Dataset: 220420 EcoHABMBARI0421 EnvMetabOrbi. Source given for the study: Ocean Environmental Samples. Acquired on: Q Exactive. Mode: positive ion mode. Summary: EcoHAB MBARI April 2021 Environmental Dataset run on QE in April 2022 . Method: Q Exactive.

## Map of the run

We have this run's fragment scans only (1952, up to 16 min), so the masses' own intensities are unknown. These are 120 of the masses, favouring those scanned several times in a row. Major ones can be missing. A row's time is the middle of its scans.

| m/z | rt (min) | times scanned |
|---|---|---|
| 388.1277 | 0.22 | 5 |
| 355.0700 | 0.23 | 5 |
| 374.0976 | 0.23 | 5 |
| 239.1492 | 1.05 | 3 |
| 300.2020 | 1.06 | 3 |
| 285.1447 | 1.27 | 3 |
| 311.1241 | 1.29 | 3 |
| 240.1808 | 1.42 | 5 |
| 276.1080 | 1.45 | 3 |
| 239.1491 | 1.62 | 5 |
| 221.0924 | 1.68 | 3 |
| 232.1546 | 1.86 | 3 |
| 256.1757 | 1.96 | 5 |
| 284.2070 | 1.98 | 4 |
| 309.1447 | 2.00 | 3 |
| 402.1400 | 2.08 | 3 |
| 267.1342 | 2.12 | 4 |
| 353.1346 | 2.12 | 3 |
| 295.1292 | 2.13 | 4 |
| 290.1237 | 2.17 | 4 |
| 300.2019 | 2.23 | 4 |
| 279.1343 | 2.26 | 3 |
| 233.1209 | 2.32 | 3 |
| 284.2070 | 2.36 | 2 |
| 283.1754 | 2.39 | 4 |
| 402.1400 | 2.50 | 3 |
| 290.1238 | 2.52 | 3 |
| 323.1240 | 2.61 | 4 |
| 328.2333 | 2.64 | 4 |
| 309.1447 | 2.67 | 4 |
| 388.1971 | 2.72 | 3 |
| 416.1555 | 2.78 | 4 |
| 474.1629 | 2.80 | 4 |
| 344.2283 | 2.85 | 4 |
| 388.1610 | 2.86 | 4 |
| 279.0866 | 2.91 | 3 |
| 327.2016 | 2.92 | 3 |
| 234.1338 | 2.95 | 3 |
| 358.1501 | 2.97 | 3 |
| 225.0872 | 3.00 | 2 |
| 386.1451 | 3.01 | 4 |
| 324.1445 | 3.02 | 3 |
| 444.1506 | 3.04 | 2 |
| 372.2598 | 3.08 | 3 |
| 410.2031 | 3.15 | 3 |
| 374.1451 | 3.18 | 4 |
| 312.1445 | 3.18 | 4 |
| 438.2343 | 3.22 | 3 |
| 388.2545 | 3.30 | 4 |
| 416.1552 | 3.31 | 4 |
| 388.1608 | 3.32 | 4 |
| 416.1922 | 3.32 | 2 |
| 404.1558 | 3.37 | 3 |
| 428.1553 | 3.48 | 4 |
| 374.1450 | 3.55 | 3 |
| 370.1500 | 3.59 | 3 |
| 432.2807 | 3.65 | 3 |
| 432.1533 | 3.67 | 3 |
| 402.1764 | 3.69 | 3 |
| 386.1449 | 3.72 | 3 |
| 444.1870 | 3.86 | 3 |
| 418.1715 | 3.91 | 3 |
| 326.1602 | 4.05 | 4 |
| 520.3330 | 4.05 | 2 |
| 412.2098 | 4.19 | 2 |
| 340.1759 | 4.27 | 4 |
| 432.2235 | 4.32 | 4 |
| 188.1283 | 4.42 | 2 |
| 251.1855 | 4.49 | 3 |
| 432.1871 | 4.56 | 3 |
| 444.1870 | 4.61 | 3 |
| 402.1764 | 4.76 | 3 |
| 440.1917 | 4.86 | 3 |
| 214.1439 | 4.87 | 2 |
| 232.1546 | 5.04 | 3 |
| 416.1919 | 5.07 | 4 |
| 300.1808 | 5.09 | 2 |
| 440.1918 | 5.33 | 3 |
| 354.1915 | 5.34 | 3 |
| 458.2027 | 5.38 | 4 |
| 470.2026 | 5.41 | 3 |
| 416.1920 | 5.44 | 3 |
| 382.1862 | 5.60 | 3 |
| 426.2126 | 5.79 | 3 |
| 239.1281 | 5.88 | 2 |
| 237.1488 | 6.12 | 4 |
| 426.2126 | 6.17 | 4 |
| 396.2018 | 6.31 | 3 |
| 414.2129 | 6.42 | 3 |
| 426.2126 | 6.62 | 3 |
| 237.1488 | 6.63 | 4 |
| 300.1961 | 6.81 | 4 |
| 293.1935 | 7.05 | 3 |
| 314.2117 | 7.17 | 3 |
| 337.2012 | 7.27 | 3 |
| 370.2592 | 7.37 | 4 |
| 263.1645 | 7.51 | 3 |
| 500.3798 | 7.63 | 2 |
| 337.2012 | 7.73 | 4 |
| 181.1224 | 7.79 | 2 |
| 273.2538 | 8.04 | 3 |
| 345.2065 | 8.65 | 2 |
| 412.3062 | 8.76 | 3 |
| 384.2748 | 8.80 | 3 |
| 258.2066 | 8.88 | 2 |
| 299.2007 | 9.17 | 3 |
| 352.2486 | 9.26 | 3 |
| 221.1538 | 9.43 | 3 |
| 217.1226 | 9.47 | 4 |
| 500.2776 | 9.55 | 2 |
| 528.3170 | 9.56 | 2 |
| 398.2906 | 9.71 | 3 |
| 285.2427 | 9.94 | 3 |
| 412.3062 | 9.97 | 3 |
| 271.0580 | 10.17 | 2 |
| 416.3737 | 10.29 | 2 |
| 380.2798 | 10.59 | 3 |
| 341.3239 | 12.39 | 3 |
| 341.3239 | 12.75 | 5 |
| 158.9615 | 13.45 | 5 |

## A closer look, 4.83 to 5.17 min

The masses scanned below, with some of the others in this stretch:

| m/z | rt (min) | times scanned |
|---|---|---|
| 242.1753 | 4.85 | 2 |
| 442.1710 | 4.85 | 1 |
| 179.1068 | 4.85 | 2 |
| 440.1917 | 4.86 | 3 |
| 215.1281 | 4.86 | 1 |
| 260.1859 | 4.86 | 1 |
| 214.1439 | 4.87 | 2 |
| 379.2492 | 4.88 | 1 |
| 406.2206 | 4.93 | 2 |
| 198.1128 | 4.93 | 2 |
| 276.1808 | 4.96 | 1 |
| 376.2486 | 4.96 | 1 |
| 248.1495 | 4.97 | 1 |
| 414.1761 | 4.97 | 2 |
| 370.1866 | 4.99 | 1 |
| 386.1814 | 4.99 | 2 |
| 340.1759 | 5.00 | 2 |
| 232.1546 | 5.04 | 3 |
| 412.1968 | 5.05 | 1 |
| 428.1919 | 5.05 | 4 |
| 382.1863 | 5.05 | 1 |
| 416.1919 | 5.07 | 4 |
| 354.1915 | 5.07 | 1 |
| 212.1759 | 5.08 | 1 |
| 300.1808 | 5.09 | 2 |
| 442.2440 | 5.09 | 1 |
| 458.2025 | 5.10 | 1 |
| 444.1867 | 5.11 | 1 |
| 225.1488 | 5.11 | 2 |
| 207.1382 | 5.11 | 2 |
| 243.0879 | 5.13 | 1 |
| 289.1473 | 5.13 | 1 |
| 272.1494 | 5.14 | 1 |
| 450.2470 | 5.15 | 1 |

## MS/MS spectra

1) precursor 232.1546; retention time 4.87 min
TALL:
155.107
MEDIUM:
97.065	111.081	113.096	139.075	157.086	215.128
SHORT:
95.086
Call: Composition C11H22NO4+; not identified further. Confidence 1.00.
Fragment ions:
95.086 = C7H11+
97.065 = C6H9O+
111.081 = C7H11O+
113.096 = C7H13O+
139.075 = C8H11O2+
155.107 = C9H15O2+ (C2H7NO2 lost)
157.086 = C8H13O3+ (C3H9NO lost)
215.128 = C11H19O4+ (NH3 lost)

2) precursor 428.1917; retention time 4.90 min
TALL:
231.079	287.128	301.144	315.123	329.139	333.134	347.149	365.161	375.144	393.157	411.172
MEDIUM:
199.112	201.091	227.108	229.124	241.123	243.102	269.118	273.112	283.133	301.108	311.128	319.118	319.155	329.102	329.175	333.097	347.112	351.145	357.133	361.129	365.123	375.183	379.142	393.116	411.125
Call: Likely formula C20H26O9 ([M+NH4]+, ion C20H30NO9+). Confidence 0.97.
Fragment ions:
199.112 = C14H15O+
201.091 = C13H13O2+
269.118 = C17H17O3+
283.133 = C18H19O3+
287.128 = C17H19O4+
301.108 = C17H17O5+
301.144 = C18H21O4+
311.128 = C19H19O4+
315.123 = C18H19O5+
319.118 = C17H19O6+
319.155 = C18H23O5+
329.102 = C18H17O6+
329.139 = C19H21O5+
333.097 = C17H17O7+
333.134 = C18H21O6+
347.112 = C18H19O7+
347.149 = C19H23O6+
351.145 = C18H23O7+ (C2H7NO2 lost)
357.133 = C20H21O6+
361.129 = C19H21O7+
365.161 = C19H25O7+ (CH5NO2 lost)
375.144 = C20H23O7+ (2 H2O + NH3 lost)

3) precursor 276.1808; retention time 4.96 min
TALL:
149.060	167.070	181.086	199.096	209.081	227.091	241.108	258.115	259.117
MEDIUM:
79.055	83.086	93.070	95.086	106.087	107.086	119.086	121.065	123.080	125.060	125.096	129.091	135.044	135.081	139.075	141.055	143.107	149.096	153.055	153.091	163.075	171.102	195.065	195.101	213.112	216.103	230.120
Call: Tentative composition C13H26NO5+. The call may need more than this one scan. Confidence 0.52.
Fragment ions:
79.055 = C6H7+
83.086 = C6H11+
93.070 = C7H9+
95.086 = C7H11+
107.086 = C8H11+
119.086 = C9H11+
121.065 = C8H9O+
123.080 = C8H11O+
125.060 = C7H9O2+
125.096 = C8H13O+
129.091 = C7H13O2+
135.044 = C8H7O2+
135.081 = C9H11O+
139.075 = C8H11O2+
141.055 = C7H9O3+
143.107 = C8H15O2+
149.060 = C9H9O2+
149.096 = C10H13O+
163.075 = C10H11O2+
171.102 = C9H15O3+
181.086 = C10H13O3+
195.101 = C11H15O3+
199.096 = C10H15O4+
213.112 = C11H17O4+

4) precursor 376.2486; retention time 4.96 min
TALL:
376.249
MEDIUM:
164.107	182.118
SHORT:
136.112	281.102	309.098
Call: Likely formula C22H33NO4 ([M+H]+, ion C22H34NO4+). Confidence 0.77.
Fragment ions:
136.112 = C9H14N+
164.107 = C10H14NO+
182.118 = C10H16NO2+
376.249 = precursor

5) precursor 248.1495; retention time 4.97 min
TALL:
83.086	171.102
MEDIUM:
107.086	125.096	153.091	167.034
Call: Likely formula C11H18O5 ([M+NH4]+, ion C11H22NO5+). Confidence 0.90.
Fragment ions:
83.086 = C6H11+
107.086 = C8H11+
125.096 = C8H13O+
153.091 = C9H13O2+
171.102 = C9H15O3+ (C2H7NO2 lost)

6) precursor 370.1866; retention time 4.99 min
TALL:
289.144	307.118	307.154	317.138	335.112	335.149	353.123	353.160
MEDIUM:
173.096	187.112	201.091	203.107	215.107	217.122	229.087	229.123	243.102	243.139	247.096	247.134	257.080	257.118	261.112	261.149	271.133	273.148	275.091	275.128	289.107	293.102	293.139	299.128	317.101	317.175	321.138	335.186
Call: Likely formula C18H24O7 ([M+NH4]+, ion C18H28NO7+). Confidence 0.98.
Fragment ions:
173.096 = C12H13O+
187.112 = C13H15O+
201.091 = C13H13O2+
203.107 = C13H15O2+
217.122 = C14H17O2+
229.123 = C15H17O2+
243.102 = C15H15O3+
243.139 = C16H19O2+
247.134 = C15H19O3+
257.118 = C16H17O3+
261.112 = C15H17O4+
261.149 = C16H21O3+
271.133 = C17H19O3+
273.148 = C17H21O3+
275.091 = C15H15O5+
275.128 = C16H19O4+
289.107 = C16H17O5+
289.144 = C17H21O4+
293.102 = C15H17O6+
293.139 = C16H21O5+ (C2H7NO2 lost)
299.128 = C18H19O4+
307.118 = C16H19O6+
307.154 = C17H23O5+ (CH5NO2 lost)
317.138 = C18H21O5+ (2 H2O + NH3 lost)
335.149 = C18H23O6+ (H2O + NH3 lost)
353.160 = C18H25O7+ (NH3 lost)

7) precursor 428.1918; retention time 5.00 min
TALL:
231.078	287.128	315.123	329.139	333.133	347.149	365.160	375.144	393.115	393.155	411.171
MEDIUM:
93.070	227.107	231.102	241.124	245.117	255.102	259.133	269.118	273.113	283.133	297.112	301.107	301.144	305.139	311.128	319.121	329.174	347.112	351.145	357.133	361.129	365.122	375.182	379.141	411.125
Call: Likely formula C20H26O9 ([M+NH4]+, ion C20H30NO9+). Confidence 0.97.
Fragment ions:
93.070 = C7H9+
227.107 = C15H15O2+
231.102 = C14H15O3+
245.117 = C15H17O3+
259.133 = C16H19O3+
269.118 = C17H17O3+
283.133 = C18H19O3+
287.128 = C17H19O4+
297.112 = C18H17O4+
301.107 = C17H17O5+
301.144 = C18H21O4+
305.139 = C17H21O5+
311.128 = C19H19O4+
315.123 = C18H19O5+
329.139 = C19H21O5+
333.133 = C18H21O6+
347.149 = C19H23O6+
351.145 = C18H23O7+ (C2H7NO2 lost)
357.133 = C20H21O6+
361.129 = C19H21O7+
365.160 = C19H25O7+ (CH5NO2 lost)
375.144 = C20H23O7+ (2 H2O + NH3 lost)
393.155 = C20H25O8+ (H2O + NH3 lost)

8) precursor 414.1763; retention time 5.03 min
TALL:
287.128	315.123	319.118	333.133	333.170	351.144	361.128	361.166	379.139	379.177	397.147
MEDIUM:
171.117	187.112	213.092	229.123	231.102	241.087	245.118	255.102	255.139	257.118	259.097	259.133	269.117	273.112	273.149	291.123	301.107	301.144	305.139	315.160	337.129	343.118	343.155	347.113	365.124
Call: Likely formula C19H24O9 ([M+NH4]+, ion C19H28NO9+). Confidence 0.96.
Fragment ions:
171.117 = C13H15+
187.112 = C13H15O+
213.092 = C14H13O2+
229.123 = C15H17O2+
231.102 = C14H15O3+
245.118 = C15H17O3+
255.102 = C16H15O3+
255.139 = C17H19O2+
257.118 = C16H17O3+
259.133 = C16H19O3+
269.117 = C17H17O3+
273.112 = C16H17O4+
273.149 = C17H21O3+
287.128 = C17H19O4+
291.123 = C16H19O5+
301.107 = C17H17O5+
301.144 = C18H21O4+
305.139 = C17H21O5+
315.123 = C18H19O5+
319.118 = C17H19O6+
333.133 = C18H21O6+
337.129 = C17H21O7+ (C2H7NO2 lost)
343.118 = C19H19O6+
347.113 = C18H19O7+
351.144 = C18H23O7+ (CH5NO2 lost)
361.128 = C19H21O7+ (2 H2O + NH3 lost)
365.124 = C18H21O8+
379.139 = C19H23O8+ (H2O + NH3 lost)

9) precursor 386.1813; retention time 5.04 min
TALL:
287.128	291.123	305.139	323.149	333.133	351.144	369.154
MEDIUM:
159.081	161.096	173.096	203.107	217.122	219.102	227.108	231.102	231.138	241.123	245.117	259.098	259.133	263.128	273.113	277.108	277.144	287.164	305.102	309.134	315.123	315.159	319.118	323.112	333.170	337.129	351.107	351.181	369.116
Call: Likely formula C18H24O8 ([M+NH4]+, ion C18H28NO8+). Confidence 0.97.
Fragment ions:
159.081 = C11H11O+
161.096 = C11H13O+
173.096 = C12H13O+
203.107 = C13H15O2+
217.122 = C14H17O2+
219.102 = C13H15O3+
227.108 = C15H15O2+
231.138 = C15H19O2+
241.123 = C16H17O2+
245.117 = C15H17O3+
259.098 = C15H15O4+
259.133 = C16H19O3+
263.128 = C15H19O4+
273.113 = C16H17O4+
277.108 = C15H17O5+
277.144 = C16H21O4+
287.128 = C17H19O4+
291.123 = C16H19O5+
305.102 = C16H17O6+
305.139 = C17H21O5+
309.134 = C16H21O6+ (C2H7NO2 lost)
315.123 = C18H19O5+
319.118 = C17H19O6+
323.112 = C16H19O7+
323.149 = C17H23O6+ (CH5NO2 lost)
333.133 = C18H21O6+ (2 H2O + NH3 lost)
337.129 = C17H21O7+
351.144 = C18H23O7+ (H2O + NH3 lost)
369.154 = C18H25O8+ (NH3 lost)

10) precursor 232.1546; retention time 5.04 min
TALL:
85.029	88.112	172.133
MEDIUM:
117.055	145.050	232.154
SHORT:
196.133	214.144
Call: Composition C11H22NO4+; not identified further. Confidence 1.00.
Fragment ions:
85.029 = C4H5O2+
88.112 = C5H14N+
117.055 = C5H9O3+
145.050 = C6H9O4+ (C5H13N lost)
172.133 = C9H18NO2+ (C2H4O2 lost)
196.133 = C11H18NO2+ (2 H2O lost)
214.144 = C11H20NO3+ (H2O lost)
232.154 = precursor

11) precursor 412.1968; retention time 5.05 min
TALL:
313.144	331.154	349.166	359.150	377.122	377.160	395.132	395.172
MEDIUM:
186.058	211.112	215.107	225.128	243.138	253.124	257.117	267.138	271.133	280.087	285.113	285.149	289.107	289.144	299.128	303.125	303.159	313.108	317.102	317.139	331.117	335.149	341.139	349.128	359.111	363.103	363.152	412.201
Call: Likely formula C20H26O8 ([M+NH4]+, ion C20H30NO8+). Confidence 0.97.
Fragment ions:
211.112 = C15H15O+
215.107 = C14H15O2+
225.128 = C16H17O+
243.138 = C16H19O2+
267.138 = C18H19O2+
271.133 = C17H19O3+
285.113 = C17H17O4+
285.149 = C18H21O3+
289.144 = C17H21O4+
299.128 = C18H19O4+
303.159 = C18H23O4+
313.108 = C18H17O5+
313.144 = C19H21O4+
317.102 = C17H17O6+
317.139 = C18H21O5+
331.117 = C18H19O6+
331.154 = C19H23O5+
335.149 = C18H23O6+ (C2H7NO2 lost)
341.139 = C20H21O5+
349.128 = C18H21O7+
349.166 = C19H25O6+ (CH5NO2 lost)
359.150 = C20H23O6+ (2 H2O + NH3 lost)
377.160 = C20H25O7+ (H2O + NH3 lost)
412.201 = precursor

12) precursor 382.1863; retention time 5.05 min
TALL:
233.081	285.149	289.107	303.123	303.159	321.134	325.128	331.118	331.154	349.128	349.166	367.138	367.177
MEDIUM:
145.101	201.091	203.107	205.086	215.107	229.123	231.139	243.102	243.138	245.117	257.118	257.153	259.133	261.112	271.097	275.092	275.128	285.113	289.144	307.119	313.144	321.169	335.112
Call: Tentative composition C19H28NO7+. Confidence 0.85.
Fragment ions:
145.101 = C11H13+
201.091 = C13H13O2+
203.107 = C13H15O2+
205.086 = C12H13O3+
215.107 = C14H15O2+
229.123 = C15H17O2+
231.139 = C15H19O2+
233.081 = C13H13O4+
243.138 = C16H19O2+
245.117 = C15H17O3+
257.118 = C16H17O3+
257.153 = C17H21O2+
259.133 = C16H19O3+
261.112 = C15H17O4+
271.097 = C16H15O4+
275.128 = C16H19O4+
285.113 = C17H17O4+
285.149 = C18H21O3+
289.107 = C16H17O5+
289.144 = C17H21O4+ (C2H7NO3 lost)
303.123 = C17H19O5+
303.159 = C18H23O4+ (CH5NO3 lost)
307.119 = C16H19O6+ (C3H9NO lost)
321.134 = C17H21O6+ (C2H7NO lost)
321.169 = C18H25O5+ (CH3NO2 lost)
325.128 = C16H21O7+ (C3H7N lost)

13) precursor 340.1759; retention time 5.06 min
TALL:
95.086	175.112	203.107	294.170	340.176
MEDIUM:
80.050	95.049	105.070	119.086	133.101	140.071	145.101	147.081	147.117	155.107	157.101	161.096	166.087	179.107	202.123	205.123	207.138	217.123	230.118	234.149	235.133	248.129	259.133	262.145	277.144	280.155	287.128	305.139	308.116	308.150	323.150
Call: Composition C17H26NO6+; not identified further. Confidence 1.00.
Fragment ions:
80.050 = C5H6N+
95.049 = C6H7O+
95.086 = C7H11+
105.070 = C8H9+
119.086 = C9H11+
133.101 = C10H13+
140.071 = C7H10NO2+
145.101 = C11H13+
147.081 = C10H11O+
147.117 = C11H15+
155.107 = C9H15O2+
157.101 = C12H13+
161.096 = C11H13O+
166.087 = C9H12NO2+
175.112 = C12H15O+
179.107 = C11H15O2+
202.123 = C13H16NO+
203.107 = C13H15O2+
205.123 = C13H17O2+
207.138 = C13H19O2+
217.123 = C14H17O2+
230.118 = C14H16NO2+
234.149 = C14H20NO2+
235.133 = C14H19O3+
248.129 = C14H18NO3+ (C3H8O3 lost)
259.133 = C16H19O3+
262.145 = C15H20NO3+ (C2H6O3 lost)
277.144 = C16H21O4+ (CH5NO2 lost)
280.155 = C15H22NO4+ (C2H4O2 lost)
287.128 = C17H19O4+ (2 H2O + NH3 lost)
294.170 = C16H24NO4+ (CH2O2 lost)
305.139 = C17H21O5+ (H2O + NH3 lost)
308.150 = C16H22NO5+ (CH4O lost)
323.150 = C17H23O6+ (NH3 lost)
340.176 = precursor

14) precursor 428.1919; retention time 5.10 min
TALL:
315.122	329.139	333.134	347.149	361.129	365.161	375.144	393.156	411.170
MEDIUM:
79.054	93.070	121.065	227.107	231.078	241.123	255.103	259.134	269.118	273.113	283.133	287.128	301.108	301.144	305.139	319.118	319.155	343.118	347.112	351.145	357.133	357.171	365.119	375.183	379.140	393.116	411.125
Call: Likely formula C20H26O9 ([M+NH4]+, ion C20H30NO9+). Confidence 0.98.
Fragment ions:
79.054 = C6H7+
93.070 = C7H9+
121.065 = C8H9O+
227.107 = C15H15O2+
259.134 = C16H19O3+
269.118 = C17H17O3+
283.133 = C18H19O3+
287.128 = C17H19O4+
301.108 = C17H17O5+
301.144 = C18H21O4+
305.139 = C17H21O5+
315.122 = C18H19O5+
319.118 = C17H19O6+
319.155 = C18H23O5+
329.139 = C19H21O5+
333.134 = C18H21O6+
343.118 = C19H19O6+
347.149 = C19H23O6+
351.145 = C18H23O7+ (C2H7NO2 lost)
357.133 = C20H21O6+
361.129 = C19H21O7+
375.144 = C20H23O7+ (2 H2O + NH3 lost)
379.140 = C19H23O8+
393.156 = C20H25O8+ (H2O + NH3 lost)

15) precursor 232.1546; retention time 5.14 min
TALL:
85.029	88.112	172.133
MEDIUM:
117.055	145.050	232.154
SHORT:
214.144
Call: Composition C11H22NO4+; not identified further. Confidence 1.00.
Fragment ions:
85.029 = C4H5O2+
88.112 = C5H14N+
117.055 = C5H9O3+
145.050 = C6H9O4+ (C5H13N lost)
172.133 = C9H18NO2+ (C2H4O2 lost)
214.144 = C11H20NO3+ (H2O lost)
232.154 = precursor

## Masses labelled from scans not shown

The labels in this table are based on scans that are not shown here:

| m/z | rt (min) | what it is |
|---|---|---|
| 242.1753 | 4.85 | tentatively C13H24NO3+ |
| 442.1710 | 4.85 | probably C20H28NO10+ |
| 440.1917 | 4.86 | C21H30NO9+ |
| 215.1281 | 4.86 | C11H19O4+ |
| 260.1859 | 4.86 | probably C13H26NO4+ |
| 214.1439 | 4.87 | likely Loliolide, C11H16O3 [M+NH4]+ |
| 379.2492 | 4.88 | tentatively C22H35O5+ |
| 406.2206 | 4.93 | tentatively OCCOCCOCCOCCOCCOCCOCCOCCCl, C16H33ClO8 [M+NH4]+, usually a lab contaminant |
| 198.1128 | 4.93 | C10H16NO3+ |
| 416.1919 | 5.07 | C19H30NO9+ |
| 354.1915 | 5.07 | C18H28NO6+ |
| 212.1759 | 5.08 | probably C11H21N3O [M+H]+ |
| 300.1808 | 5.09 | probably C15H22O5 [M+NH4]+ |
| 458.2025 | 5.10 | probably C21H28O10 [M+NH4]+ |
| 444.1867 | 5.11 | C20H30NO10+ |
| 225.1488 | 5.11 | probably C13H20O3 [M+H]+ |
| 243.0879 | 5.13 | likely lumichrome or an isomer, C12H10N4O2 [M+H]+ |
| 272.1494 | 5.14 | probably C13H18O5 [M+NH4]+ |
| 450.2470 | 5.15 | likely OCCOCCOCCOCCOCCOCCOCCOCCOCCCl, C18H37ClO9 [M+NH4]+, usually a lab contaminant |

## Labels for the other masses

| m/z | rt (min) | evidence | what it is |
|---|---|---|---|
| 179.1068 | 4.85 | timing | probably [M+H-H2O]+ of the molecule that gives 214.1439 (likely Loliolide) |
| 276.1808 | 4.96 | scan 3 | tentatively C13H26NO5+ |
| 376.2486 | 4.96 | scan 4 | probably C22H33NO4 [M+H]+ |
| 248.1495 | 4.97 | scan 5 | probably C11H18O5 [M+NH4]+ |
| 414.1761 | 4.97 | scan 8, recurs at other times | probably C19H24O9 [M+NH4]+ (perhaps background, or a peak's tail) |
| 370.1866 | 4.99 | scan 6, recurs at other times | probably C18H24O7 [M+NH4]+ (perhaps background, or a peak's tail) |
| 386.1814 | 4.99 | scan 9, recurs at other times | probably C18H24O8 [M+NH4]+ (perhaps background, or a peak's tail) |
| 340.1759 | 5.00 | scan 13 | C17H26NO6+ |
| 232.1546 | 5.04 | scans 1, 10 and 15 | C11H22NO4+ |
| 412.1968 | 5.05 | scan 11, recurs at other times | probably C20H26O8 [M+NH4]+ (perhaps background, or a peak's tail) |
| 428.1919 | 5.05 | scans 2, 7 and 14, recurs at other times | probably C20H26O9 [M+NH4]+ (perhaps background, or a peak's tail) |
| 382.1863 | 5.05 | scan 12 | tentatively C19H28NO7+ |
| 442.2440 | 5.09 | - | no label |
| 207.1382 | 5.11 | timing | probably [M+H-H2O]+ of the molecule that gives 225.1488 (C13H20O3) |
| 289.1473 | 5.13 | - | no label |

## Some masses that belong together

- At 4.87 min, 2 masses probably come from one molecule, likely Loliolide (C11H16O3): 214.1439 [M+NH4]+ and 179.1068 [M+H-H2O]+.
- At 5.11 min, 2 masses probably come from one molecule, C13H20O3: 225.1488 [M+H]+ and 207.1382 [M+H-H2O]+.